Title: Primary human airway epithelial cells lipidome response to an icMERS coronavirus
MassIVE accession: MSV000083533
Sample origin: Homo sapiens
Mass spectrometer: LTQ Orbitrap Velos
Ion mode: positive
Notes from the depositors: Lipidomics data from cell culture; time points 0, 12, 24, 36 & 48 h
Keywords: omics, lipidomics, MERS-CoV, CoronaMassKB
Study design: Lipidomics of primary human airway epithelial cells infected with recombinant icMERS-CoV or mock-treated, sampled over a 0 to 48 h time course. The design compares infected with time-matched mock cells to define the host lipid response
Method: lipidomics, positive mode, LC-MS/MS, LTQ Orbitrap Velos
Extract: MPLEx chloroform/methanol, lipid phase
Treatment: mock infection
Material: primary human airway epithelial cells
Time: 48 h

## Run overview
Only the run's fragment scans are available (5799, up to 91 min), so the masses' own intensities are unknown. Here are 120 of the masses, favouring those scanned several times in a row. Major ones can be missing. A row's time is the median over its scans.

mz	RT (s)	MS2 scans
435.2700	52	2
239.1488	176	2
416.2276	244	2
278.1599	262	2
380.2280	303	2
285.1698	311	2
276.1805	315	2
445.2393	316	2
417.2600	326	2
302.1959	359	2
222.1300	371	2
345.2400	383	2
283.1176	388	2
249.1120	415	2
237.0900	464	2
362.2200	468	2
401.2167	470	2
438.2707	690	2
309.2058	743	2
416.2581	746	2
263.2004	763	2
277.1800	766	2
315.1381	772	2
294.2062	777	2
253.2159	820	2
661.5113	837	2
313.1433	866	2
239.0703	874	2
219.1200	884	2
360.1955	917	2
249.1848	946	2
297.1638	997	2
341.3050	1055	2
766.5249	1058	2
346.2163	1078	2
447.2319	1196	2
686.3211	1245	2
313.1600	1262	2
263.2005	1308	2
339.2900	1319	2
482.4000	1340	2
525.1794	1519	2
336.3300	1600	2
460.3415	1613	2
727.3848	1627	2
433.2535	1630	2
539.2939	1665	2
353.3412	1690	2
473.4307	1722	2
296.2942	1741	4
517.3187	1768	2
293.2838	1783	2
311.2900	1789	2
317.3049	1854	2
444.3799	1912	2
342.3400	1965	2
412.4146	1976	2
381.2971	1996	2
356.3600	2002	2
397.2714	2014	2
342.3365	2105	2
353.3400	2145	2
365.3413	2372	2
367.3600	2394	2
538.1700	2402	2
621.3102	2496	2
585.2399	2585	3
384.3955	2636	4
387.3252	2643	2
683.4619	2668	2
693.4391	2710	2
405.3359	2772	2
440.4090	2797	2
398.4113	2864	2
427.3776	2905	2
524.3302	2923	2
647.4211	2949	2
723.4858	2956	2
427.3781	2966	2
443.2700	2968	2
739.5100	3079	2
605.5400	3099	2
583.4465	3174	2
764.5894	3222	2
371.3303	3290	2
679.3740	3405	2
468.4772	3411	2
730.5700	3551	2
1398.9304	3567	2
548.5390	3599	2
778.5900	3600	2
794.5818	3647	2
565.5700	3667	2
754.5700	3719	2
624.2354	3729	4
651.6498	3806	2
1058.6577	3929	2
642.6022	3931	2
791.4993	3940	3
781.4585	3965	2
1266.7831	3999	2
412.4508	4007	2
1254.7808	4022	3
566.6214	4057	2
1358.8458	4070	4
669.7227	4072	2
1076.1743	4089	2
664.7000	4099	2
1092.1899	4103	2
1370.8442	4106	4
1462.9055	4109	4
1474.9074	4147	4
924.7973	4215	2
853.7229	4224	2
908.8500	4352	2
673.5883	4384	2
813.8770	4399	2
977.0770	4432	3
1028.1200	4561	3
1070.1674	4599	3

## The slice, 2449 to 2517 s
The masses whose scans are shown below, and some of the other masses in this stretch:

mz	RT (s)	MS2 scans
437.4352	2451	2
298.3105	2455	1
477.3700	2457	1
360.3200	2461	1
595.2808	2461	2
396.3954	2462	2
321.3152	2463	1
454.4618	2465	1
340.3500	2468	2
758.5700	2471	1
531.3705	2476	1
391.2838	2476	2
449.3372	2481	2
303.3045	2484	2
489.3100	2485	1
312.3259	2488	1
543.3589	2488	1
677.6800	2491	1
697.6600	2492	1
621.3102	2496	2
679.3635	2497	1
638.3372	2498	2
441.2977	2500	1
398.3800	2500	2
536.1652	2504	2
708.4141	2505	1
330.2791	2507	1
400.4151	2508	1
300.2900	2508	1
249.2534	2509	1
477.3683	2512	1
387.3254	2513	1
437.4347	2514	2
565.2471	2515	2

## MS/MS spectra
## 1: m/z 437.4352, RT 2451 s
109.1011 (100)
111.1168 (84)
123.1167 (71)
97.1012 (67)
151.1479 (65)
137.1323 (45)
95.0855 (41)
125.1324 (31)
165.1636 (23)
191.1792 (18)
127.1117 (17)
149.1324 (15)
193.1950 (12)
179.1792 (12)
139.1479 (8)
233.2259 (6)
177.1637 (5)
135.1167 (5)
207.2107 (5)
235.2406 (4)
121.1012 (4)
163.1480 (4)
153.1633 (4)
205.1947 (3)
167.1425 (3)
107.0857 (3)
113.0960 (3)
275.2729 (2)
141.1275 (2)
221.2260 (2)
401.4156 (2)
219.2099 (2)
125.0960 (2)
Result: Ion formula C29H57O2+; adduct and structure open.
Fragment ions:
95.0855 = C7H11+
97.1012 = C7H13+
109.1011 = C8H13+
111.1168 = C8H15+
121.1012 = C9H13+
123.1167 = C9H15+
125.1324 = C9H17+
127.1117 = C8H15O+
135.1167 = C10H15+
137.1323 = C10H17+
139.1479 = C10H19+
149.1324 = C11H17+
151.1479 = C11H19+
163.1480 = C12H19+
165.1636 = C12H21+
177.1637 = C13H21+
179.1792 = C13H23+
191.1792 = C14H23+
193.1950 = C14H25+
207.2107 = C15H27+
233.2259 = C17H29+
235.2406 = C17H31+

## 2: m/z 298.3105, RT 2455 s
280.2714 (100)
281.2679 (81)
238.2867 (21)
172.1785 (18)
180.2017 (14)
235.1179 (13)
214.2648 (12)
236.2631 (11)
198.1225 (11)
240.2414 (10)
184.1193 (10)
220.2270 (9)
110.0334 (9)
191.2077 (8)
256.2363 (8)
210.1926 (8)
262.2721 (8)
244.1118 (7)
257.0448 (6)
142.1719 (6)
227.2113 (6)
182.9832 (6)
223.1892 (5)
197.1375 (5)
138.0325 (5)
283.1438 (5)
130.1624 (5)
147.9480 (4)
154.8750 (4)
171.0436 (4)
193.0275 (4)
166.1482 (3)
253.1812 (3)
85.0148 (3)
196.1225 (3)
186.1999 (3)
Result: Ion formula probably C19H40NO+. Some main peaks are unassigned, so the spectrum may be mixed.

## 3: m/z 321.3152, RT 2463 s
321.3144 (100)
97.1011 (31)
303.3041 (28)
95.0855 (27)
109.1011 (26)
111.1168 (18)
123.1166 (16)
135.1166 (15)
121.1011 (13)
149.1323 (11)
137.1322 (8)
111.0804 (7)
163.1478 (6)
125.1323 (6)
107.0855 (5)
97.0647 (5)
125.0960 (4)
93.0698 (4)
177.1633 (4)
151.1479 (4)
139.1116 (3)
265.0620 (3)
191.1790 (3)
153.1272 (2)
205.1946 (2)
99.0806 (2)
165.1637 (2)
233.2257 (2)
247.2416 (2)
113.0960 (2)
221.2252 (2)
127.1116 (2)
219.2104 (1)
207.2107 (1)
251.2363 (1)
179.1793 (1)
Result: Level 3: related to the [M+H-H2O]+ ion of Lactobacillic acid, CCCCCCC1CC1CCCCCCCCCC(=O)O, with +C3H6 (+42.0470 Da). 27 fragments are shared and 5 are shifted. That gives C22H41O+.
Fragment ions:
93.0698 = C7H9+
95.0855 = C7H11+
97.0647 = C6H9O+
97.1011 = C7H13+
99.0806 = C6H11O+
107.0855 = C8H11+
109.1011 = C8H13+
111.0804 = C7H11O+
111.1168 = C8H15+
113.0960 = C7H13O+
121.1011 = C9H13+
123.1166 = C9H15+
125.0960 = C8H13O+
125.1323 = C9H17+
135.1166 = C10H15+
137.1322 = C10H17+
139.1116 = C9H15O+
149.1323 = C11H17+
151.1479 = C11H19+
153.1272 = C10H17O+
163.1478 = C12H19+
165.1637 = C12H21+
177.1633 = C13H21+
179.1793 = C13H23+
191.1790 = C14H23+
205.1946 = C15H25+
207.2107 = C15H27+
219.2104 = C16H27+
221.2252 = C16H29+
233.2257 = C17H29+ (loss of C5H12O)
247.2416 = C18H31+ (loss of C4H10O)
251.2363 = C17H31O+ (loss of C5H10)
303.3041 = C22H39+ (loss of H2O)
321.3144 = C22H41O+ precursor

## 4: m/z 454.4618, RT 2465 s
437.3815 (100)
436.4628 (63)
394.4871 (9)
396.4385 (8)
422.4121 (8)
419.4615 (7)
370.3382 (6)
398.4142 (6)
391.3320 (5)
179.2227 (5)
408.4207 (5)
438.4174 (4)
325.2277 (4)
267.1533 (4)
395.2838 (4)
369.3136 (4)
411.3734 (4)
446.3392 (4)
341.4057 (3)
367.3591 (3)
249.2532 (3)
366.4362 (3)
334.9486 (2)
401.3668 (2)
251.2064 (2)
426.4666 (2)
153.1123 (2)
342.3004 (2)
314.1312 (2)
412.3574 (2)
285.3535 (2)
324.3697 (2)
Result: Ion formula probably C29H60NO2+. A better scan would help confirm this. Some main peaks are unassigned, so the spectrum may be mixed.

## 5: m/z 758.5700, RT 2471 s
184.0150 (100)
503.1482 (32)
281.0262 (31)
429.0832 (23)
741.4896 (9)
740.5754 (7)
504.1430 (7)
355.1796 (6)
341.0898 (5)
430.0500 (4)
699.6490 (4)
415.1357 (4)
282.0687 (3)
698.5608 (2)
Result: A weak lead: PC 34:2, C42H80NO8P, [M+H]+.
Fragment ions:
184.0150 = C7H7NO3P+

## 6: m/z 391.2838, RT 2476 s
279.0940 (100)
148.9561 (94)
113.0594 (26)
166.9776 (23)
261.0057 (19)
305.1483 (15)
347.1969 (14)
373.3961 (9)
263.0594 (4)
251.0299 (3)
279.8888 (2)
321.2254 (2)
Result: Ion formula probably C24H39O4+. Some main peaks are unassigned, so the spectrum may be mixed.

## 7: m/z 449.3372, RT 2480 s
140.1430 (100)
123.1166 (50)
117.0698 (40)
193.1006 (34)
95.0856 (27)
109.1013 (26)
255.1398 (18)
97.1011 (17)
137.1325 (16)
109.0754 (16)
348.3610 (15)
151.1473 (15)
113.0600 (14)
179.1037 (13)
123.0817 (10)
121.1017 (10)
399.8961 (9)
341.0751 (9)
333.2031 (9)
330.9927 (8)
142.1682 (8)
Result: Ion formula probably C26H45N2O4+.
Fragment ions:
95.0856 = C7H11+
97.1011 = C7H13+
109.0754 = C6H9N2+
109.1013 = C8H13+
113.0600 = C6H9O2+
117.0698 = C9H9+
121.1017 = C9H13+
123.1166 = C9H15+
137.1325 = C10H17+
140.1430 = C9H18N+
151.1473 = C11H19+
193.1006 = C15H13+

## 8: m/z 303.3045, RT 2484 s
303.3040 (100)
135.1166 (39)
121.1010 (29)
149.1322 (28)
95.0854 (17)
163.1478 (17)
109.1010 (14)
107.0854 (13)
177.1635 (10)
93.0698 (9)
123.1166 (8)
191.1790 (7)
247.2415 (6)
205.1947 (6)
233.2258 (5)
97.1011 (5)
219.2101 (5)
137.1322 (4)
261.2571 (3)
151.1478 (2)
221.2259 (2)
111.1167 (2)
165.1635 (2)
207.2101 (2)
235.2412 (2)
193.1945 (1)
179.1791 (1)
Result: Ion formula C22H39+; adduct and structure open.
Fragment ions:
93.0698 = C7H9+
95.0854 = C7H11+
97.1011 = C7H13+
107.0854 = C8H11+
109.1010 = C8H13+
111.1167 = C8H15+
121.1010 = C9H13+
123.1166 = C9H15+
135.1166 = C10H15+
137.1322 = C10H17+
149.1322 = C11H17+
151.1478 = C11H19+
163.1478 = C12H19+
165.1635 = C12H21+
177.1635 = C13H21+
191.1790 = C14H23+
205.1947 = C15H25+ (loss of C7H14)
207.2101 = C15H27+ (loss of C7H12)
219.2101 = C16H27+ (loss of C6H12)
221.2259 = C16H29+ (loss of C6H10)
233.2258 = C17H29+ (loss of C5H10)
235.2412 = C17H31+ (loss of C5H8)
247.2415 = C18H31+ (loss of C4H8)
261.2571 = C19H33+ (loss of C3H6)
303.3040 = C22H39+ precursor
Structure candidates for C22H38 [M+H]+, most likely first:
CCC=CCC=CCC=CCC=CCCCCCCCCC (in silico): 0.11
not listed: 0.89

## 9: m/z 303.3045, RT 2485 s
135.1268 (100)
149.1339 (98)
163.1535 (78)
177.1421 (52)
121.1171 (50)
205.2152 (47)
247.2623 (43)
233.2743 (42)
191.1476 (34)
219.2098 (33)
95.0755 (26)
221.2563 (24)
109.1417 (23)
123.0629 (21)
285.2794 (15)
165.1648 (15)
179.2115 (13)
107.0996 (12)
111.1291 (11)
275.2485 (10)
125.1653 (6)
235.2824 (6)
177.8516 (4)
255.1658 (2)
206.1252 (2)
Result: Ion formula C22H39+; adduct and structure open. A better scan would help confirm this. Some main peaks are unassigned, so the spectrum may be mixed.

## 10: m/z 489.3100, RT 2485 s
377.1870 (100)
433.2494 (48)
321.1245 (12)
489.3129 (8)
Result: Likely formula C29H45O4P ([M+H]+, ion C29H46O4P+).
Fragment ions:
321.1245 = C17H22O4P+
377.1870 = C21H30O4P+
433.2494 = C25H38O4P+ (loss of C4H8)
489.3129 = C29H46O4P+ precursor
Structure candidates for C29H45O4P [M+H]+, most likely first:
bis(2,4-ditert-butylphenyl) methyl phosphate, COP(=O)(Oc1ccc(C(C)(C)C)cc1C(C)(C)C)Oc1ccc(C(C)(C)C)cc1C(C)(C)C: 0.30
not listed: 0.70

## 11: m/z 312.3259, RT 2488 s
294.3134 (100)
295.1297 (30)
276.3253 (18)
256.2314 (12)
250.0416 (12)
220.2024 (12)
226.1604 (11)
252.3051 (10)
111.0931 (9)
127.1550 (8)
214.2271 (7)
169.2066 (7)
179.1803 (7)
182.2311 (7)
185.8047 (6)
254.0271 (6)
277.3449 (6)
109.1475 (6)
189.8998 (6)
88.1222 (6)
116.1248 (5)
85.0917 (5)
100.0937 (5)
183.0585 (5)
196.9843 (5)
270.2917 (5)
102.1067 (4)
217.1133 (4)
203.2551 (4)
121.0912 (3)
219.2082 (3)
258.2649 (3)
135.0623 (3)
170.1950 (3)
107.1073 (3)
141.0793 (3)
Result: Ion formula probably C20H42NO+.

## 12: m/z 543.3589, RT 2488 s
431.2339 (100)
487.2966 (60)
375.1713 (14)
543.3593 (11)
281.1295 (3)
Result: Likely formula C33H51O4P ([M+H]+, ion C33H52O4P+).
Fragment ions:
375.1713 = C21H28O4P+
431.2339 = C25H36O4P+
487.2966 = C29H44O4P+ (loss of C4H8)
543.3593 = C33H52O4P+ precursor
Structure candidates for C33H51O4P [M+H]+, most likely first:
CCC(C)OP1(=O)Oc2c(cc(C(C)(C)C)cc2C(C)(C)C)Cc2cc(C(C)(C)C)cc(C(C)(C)C)c2O1: 0.14
not listed: 0.86

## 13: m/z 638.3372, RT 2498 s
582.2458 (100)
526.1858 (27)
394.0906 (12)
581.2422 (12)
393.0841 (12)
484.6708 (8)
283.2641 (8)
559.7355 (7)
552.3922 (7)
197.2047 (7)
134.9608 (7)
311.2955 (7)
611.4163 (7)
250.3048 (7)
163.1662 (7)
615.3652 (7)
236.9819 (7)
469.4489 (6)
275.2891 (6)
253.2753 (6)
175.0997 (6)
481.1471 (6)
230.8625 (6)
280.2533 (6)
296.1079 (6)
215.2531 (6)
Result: Ion formula probably C33H54NO7P2+. Another ion of the same compound would help confirm this. Some main peaks are unassigned, so the spectrum may be mixed.

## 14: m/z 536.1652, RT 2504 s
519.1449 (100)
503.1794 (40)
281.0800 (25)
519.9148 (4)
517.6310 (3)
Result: Reads as siloxane background ion. A better scan would help confirm this.

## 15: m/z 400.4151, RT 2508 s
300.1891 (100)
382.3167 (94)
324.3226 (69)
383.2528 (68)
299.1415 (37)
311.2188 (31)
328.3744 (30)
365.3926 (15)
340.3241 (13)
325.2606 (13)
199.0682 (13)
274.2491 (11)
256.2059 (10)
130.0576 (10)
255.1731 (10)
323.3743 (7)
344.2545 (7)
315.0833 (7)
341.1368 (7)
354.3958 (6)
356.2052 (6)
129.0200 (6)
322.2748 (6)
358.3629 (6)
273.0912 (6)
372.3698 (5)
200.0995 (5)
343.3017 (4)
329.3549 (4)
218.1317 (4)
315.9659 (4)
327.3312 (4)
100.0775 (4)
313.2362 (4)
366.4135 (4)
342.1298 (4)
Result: Ion formula probably C25H54NO2+. A better scan would help confirm this. Some main peaks are unassigned, so the spectrum may be mixed.

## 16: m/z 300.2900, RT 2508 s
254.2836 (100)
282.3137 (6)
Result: Ion formula C18H38NO2+; adduct and structure open.
Fragment ions:
254.2836 = C17H36N+ (loss of CH2O2)
Structure candidates for C18H37NO2 [M+H]+, most likely first:
2-(hexylamino)dodecanoic acid, CCCCCCCCCCC(NCCCCCC)C(=O)O: 0.13
2-aminooctadecanoic acid, CCCCCCCCCCCCCCCCC(N)C(=O)O: 0.08
2-(heptylamino)undecanoic acid, CCCCCCCCCC(NCCCCCCC)C(=O)O: 0.05
2-(12-methyltridecylamino)butanoic acid, CCC(NCCCCCCCCCCCC(C)C)C(=O)O: 0.03
not listed: 0.71

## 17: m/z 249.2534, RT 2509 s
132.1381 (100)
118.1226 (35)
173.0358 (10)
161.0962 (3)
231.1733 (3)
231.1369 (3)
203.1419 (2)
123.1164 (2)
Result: Low-mass fragments fit 132.1381 C7H18NO+, 118.1226 C6H16NO+.

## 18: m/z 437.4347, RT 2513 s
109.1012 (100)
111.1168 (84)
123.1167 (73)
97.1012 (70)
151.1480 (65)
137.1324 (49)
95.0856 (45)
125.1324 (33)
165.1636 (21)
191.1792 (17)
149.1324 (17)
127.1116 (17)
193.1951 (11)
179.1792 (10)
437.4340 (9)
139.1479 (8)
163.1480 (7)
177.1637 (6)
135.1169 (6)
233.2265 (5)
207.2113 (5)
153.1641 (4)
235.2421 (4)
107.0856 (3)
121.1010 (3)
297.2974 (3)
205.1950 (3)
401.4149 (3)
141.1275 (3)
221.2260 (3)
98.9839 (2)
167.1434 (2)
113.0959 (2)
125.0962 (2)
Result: Likely formula C29H56O2 ([M+H]+, ion C29H57O2+).
Fragment ions:
95.0856 = C7H11+
97.1012 = C7H13+
109.1012 = C8H13+
111.1168 = C8H15+
123.1167 = C9H15+
125.1324 = C9H17+
127.1116 = C8H15O+
135.1169 = C10H15+
137.1324 = C10H17+
139.1479 = C10H19+
149.1324 = C11H17+
151.1480 = C11H19+
153.1641 = C11H21+
163.1480 = C12H19+
165.1636 = C12H21+
177.1637 = C13H21+
179.1792 = C13H23+
191.1792 = C14H23+
193.1951 = C14H25+
207.2113 = C15H27+
233.2265 = C17H29+
437.4340 = C29H57O2+ precursor

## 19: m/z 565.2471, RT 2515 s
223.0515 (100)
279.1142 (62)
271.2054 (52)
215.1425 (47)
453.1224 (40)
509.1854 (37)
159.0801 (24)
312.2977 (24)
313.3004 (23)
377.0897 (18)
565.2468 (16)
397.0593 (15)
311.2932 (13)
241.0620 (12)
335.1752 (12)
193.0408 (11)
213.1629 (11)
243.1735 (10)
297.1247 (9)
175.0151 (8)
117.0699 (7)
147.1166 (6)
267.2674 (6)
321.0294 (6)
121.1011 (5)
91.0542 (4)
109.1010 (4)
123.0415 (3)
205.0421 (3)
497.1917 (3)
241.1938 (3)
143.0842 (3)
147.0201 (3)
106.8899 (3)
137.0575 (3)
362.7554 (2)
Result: Ion formula probably C29H43O7P2+.
Fragment ions:
91.0542 = C7H7+
109.1010 = C8H13+
117.0699 = C9H9+
121.1011 = C9H13+
147.1166 = C11H15+
159.0801 = C11H11O+
175.0151 = C6H8O4P+
213.1629 = C16H21+
215.1425 = C15H19O+
223.0515 = C11H12O3P+
241.0620 = C11H14O4P+
243.1735 = C17H23O+
267.2674 = C18H35O+
271.2054 = C19H27O+
279.1142 = C15H20O3P+
297.1247 = C15H22O4P+
321.0294 = C11H15O7P2+
377.0897 = C15H23O7P2+
397.0593 = C17H19O7P2+
453.1224 = C21H27O7P2+
509.1854 = C25H35O7P2+ (loss of C4H8)
565.2468 = C29H43O7P2+ precursor

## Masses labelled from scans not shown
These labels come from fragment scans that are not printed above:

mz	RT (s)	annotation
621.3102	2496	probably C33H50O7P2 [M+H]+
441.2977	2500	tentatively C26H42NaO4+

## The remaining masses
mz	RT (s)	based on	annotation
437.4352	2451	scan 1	C29H57O2+
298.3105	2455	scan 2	tentatively C19H40NO+ (the spectrum may be mixed)
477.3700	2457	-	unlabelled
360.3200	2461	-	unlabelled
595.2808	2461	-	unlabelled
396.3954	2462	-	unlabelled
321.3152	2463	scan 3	C22H41O+
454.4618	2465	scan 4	tentatively C29H60NO2+ (the spectrum may be mixed)
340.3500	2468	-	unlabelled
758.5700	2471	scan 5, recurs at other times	tentatively PC 34:2, C42H80NO8P [M+H]+ (perhaps background, or a peak's tail)
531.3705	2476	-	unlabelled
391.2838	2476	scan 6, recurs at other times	tentatively C24H39O4+ (the spectrum may be mixed) (perhaps background, or a peak's tail)
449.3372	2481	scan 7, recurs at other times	tentatively C26H45N2O4+ (perhaps background, or a peak's tail)
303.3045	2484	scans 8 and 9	C22H39+
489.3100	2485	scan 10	probably C29H45O4P [M+H]+
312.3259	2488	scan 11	tentatively C20H42NO+
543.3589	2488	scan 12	probably C33H51O4P [M+H]+
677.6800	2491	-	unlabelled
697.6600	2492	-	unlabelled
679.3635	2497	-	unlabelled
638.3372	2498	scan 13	tentatively C33H54NO7P2+ (the spectrum may be mixed)
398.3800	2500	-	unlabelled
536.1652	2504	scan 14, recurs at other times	probably a siloxane background ion (perhaps background, or a peak's tail)
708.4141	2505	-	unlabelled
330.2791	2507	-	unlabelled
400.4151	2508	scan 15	tentatively C25H54NO2+ (the spectrum may be mixed)
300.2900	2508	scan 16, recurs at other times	C18H38NO2+ (perhaps background, or a peak's tail)
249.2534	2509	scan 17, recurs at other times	unlabelled (perhaps background, or a peak's tail)
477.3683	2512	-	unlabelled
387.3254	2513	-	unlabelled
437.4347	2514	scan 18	probably C29H56O2 [M+H]+
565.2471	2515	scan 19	tentatively C29H43O7P2+